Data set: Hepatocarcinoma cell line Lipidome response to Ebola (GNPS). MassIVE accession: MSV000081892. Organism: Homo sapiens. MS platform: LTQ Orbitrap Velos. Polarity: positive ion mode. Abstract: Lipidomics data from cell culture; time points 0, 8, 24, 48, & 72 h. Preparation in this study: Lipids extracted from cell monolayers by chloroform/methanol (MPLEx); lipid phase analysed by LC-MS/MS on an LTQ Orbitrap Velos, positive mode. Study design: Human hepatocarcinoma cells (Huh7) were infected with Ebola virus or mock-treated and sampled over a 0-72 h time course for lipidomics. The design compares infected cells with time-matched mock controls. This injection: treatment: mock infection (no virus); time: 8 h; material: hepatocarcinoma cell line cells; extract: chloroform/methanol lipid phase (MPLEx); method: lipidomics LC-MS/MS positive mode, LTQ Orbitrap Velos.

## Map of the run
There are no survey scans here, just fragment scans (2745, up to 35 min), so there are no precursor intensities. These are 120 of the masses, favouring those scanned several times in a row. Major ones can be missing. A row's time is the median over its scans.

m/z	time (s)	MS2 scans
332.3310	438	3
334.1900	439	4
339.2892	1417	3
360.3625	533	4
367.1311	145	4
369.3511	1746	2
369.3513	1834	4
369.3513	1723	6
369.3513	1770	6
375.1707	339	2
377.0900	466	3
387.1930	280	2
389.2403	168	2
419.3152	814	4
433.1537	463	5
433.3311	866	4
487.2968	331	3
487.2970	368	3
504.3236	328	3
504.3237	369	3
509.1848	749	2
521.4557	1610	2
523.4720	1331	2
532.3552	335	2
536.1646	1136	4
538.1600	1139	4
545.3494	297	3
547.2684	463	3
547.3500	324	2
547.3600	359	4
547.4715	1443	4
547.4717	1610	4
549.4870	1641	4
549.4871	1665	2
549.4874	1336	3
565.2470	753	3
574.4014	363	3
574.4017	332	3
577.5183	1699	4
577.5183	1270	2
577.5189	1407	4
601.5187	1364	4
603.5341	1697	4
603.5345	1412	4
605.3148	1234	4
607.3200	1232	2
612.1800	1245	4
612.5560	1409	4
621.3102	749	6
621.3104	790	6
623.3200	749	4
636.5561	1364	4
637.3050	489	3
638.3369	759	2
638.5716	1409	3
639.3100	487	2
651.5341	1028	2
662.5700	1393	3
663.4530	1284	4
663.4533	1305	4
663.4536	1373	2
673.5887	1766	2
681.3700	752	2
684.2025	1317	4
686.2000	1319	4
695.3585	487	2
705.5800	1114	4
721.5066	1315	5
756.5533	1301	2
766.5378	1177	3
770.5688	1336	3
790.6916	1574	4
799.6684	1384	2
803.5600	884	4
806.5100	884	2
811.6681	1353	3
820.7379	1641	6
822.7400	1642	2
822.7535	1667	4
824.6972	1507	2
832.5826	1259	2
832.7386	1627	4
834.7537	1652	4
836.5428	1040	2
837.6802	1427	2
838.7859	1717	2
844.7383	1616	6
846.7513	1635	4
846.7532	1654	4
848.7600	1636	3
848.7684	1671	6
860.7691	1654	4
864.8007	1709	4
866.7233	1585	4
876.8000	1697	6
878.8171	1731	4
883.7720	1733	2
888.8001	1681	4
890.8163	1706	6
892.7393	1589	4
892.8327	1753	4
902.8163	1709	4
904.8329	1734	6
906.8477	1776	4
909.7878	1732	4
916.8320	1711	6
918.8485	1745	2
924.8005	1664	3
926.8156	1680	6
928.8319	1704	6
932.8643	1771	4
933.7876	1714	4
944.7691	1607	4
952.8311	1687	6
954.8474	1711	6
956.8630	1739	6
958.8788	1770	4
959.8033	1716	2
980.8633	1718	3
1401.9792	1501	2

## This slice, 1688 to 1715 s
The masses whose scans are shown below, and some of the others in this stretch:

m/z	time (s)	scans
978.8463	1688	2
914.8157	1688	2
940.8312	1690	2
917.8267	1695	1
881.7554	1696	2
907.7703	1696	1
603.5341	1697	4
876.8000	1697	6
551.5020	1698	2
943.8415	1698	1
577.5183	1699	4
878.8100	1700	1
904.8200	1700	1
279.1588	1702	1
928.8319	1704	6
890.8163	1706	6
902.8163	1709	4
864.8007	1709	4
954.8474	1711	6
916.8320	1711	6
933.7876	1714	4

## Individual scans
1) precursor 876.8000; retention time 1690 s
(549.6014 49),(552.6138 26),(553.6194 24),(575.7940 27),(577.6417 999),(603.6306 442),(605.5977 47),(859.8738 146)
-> Composition C55H106NO6+; not identified further. A better scan would help confirm this.

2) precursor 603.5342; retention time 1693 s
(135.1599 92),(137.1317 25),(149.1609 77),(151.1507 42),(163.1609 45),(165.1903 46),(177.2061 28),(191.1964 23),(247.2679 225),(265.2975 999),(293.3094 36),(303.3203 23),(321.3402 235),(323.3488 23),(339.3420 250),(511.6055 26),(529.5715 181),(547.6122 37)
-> Ion formula probably C39H71O4+. Some main peaks are unassigned, so the spectrum may be mixed.

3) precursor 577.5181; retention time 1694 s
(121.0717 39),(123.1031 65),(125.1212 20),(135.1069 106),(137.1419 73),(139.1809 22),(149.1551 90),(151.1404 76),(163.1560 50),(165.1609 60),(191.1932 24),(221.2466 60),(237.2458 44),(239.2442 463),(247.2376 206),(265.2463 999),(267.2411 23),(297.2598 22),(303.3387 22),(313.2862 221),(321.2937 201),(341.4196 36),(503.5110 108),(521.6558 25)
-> Ion formula probably C37H69O4+.

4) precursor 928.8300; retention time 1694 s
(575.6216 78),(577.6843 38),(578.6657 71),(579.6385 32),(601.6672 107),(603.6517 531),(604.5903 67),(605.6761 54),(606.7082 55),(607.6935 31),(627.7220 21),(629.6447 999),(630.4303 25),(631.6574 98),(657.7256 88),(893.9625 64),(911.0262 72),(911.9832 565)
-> Ion formula probably C59H110NO6+.

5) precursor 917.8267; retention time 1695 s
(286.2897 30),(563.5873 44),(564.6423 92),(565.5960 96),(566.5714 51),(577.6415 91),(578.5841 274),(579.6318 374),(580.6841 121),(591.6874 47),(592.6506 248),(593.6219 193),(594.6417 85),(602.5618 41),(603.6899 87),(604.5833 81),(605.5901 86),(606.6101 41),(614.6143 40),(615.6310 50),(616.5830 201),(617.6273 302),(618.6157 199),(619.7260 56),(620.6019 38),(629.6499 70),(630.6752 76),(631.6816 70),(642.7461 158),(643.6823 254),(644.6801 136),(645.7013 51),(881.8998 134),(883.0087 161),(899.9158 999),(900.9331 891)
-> Composition C57H109N2O6+; not identified further. This ion alone may not settle the call.

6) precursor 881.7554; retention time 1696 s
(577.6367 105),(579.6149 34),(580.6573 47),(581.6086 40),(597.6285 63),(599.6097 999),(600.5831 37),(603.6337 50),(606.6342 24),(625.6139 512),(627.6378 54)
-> Likely formula C55H102O6 ([M+Na]+, ion C55H102NaO6+). A better scan would help confirm this. Confidence 0.90.
Peak assignments:
- 625.6139 = C40H81O4+
- 599.6097 = C40H80NaO+

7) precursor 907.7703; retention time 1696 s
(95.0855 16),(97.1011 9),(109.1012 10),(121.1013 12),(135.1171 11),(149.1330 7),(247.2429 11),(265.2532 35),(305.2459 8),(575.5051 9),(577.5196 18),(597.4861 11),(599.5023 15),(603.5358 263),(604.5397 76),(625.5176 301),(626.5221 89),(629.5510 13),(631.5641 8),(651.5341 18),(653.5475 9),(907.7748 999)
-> C57H104O6, [M+Na]+: TG 54:3 or an isomer (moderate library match). Sum composition; the individual chains are not resolved.
Peak assignments:
- 907.7748 = C57H104NaO6+ precursor
- 603.5358 = C39H71O4+
- 305.2459 = C18H34NaO2+
- 265.2532 = C18H33O+
- 247.2429 = C18H31+
- 149.1330 = C11H17+
- 135.1171 = C10H15+
- 121.1013 = C9H13+
- 109.1012 = C8H13+
- 97.1011 = C7H13+
- 95.0855 = C7H11+

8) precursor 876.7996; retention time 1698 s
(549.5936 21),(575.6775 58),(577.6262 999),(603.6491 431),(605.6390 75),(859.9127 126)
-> Comes out with scan 6, and together they fit one molecule, C55H102O6, as [M+Na]+ there and [M+NH4]+ here. So this ion is probably C55H106NO6+.

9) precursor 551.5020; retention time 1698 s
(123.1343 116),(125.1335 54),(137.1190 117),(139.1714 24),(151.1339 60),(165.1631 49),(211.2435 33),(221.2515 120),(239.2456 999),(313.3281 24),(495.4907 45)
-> Ion formula probably C35H67O4+. A better scan would help confirm this.

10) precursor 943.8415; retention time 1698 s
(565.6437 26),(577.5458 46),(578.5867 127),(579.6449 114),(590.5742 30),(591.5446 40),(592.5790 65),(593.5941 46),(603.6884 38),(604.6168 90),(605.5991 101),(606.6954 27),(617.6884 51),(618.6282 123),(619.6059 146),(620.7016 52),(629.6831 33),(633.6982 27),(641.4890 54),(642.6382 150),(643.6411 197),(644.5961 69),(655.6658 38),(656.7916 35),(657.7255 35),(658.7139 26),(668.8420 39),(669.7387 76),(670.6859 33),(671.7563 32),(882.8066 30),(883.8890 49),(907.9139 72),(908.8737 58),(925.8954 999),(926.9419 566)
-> Ion formula probably C59H111N2O6+. This ion alone may not settle the call. Some main peaks are unassigned, so the spectrum may be mixed.

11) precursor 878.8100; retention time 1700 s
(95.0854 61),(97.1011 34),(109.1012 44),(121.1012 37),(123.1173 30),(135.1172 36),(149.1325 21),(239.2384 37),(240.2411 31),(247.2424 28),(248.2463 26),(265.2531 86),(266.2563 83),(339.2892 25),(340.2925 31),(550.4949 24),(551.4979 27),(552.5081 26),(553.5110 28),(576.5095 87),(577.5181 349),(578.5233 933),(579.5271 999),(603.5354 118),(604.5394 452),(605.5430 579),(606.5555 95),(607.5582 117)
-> Ion formula probably C55H106NO6+. The selected precursor is its M+2 isotope peak.

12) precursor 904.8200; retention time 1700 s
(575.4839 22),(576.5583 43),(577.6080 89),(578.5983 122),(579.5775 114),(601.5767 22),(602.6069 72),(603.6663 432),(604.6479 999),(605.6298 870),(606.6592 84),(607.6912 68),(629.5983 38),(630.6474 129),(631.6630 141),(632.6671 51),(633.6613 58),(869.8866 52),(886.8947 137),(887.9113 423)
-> Ion formula probably C57H108NO6+. The selected precursor is its M+2 isotope peak.

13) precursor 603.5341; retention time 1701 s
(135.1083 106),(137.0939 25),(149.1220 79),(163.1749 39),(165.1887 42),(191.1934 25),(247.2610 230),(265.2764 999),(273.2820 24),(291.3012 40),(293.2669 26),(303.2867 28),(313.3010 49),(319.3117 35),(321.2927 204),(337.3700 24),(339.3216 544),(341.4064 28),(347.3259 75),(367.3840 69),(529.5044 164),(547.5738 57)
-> Ion formula probably C39H71O4+. A better scan would help confirm this. Some main peaks are unassigned, so the spectrum may be mixed.

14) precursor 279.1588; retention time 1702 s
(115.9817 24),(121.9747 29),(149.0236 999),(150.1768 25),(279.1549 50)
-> Likely formula C16H22O4 ([M+H]+, ion C16H23O4+). Confidence 0.77. Class: Benzene and substituted derivatives.
Candidates for C16H22O4 [M+H]+, with the chance of each:
- Dibutyl phthalate, CCCCOC(=O)c1ccccc1C(=O)OCCCC: 0.27
- Diisobutyl phthalate, CC(C)COC(=O)c1ccccc1C(=O)OCC(C)C: 0.07
- Octyl hydrogen phthalate, CCCCCCCCOC(=O)c1ccccc1C(=O)O: 0.07
- none of these: 0.59
Peak assignments:
- 149.0236 = C8H5O3+

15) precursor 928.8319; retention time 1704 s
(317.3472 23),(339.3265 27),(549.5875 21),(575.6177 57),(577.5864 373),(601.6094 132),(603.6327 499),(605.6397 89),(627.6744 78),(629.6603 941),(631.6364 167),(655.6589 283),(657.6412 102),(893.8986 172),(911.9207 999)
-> Composition C59H110NO6+; not identified further.

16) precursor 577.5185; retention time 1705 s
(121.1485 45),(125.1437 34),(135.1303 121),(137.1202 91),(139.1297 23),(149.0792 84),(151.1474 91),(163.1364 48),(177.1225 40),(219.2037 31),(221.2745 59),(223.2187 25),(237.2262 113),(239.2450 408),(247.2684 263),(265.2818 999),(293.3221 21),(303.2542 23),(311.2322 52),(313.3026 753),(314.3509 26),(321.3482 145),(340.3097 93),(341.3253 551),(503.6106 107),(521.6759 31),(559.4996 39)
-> Composition C37H69O4+; not identified further. A better scan would help confirm this.

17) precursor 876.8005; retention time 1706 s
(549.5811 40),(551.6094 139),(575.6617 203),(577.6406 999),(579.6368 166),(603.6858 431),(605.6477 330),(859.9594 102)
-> Elutes with scan 6, and the two masses fit one molecule, C55H102O6, as [M+Na]+ there and [M+NH4]+ here. That would make the ion C55H106NO6+.

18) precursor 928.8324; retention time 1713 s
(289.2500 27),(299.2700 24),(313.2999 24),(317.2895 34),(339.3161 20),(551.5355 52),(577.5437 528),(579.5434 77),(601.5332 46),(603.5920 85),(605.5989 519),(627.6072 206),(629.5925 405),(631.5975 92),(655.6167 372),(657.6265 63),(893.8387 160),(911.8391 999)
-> Ion formula probably C59H110NO6+.

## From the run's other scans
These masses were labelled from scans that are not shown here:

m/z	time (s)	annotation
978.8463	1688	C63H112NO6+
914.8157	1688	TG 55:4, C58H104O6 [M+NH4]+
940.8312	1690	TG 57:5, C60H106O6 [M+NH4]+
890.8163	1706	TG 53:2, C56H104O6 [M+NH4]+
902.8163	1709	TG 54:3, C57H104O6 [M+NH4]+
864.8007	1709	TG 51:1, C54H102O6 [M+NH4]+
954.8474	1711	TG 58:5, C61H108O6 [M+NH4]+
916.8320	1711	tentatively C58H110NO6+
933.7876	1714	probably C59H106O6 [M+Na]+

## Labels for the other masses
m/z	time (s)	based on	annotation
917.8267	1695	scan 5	probably C57H109N2O6+
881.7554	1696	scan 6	probably C55H102O6 [M+Na]+
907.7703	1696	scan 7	tentatively TG 54:3 or an isomer, C57H104O6 [M+Na]+
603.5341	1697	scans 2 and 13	tentatively C39H71O4+ (the spectrum may be mixed)
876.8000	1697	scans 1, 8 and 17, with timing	probably [M+NH4]+ of the molecule that gives 881.7554 (C55H102O6)
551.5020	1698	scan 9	tentatively C35H67O4+
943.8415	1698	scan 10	tentatively C59H111N2O6+ (the spectrum may be mixed)
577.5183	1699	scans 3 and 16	tentatively C37H69O4+
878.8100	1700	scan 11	perhaps an isotope peak of C55H106NO6+
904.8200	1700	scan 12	perhaps an isotope peak of C57H108NO6+
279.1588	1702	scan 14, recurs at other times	probably C16H22O4 [M+H]+ (perhaps background, or a peak's tail)
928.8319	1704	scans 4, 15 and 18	tentatively C59H110NO6+

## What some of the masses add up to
- At 1696 s, 2 masses probably come from one molecule, C55H102O6: 881.7554 [M+Na]+ and 876.8000 [M+NH4]+.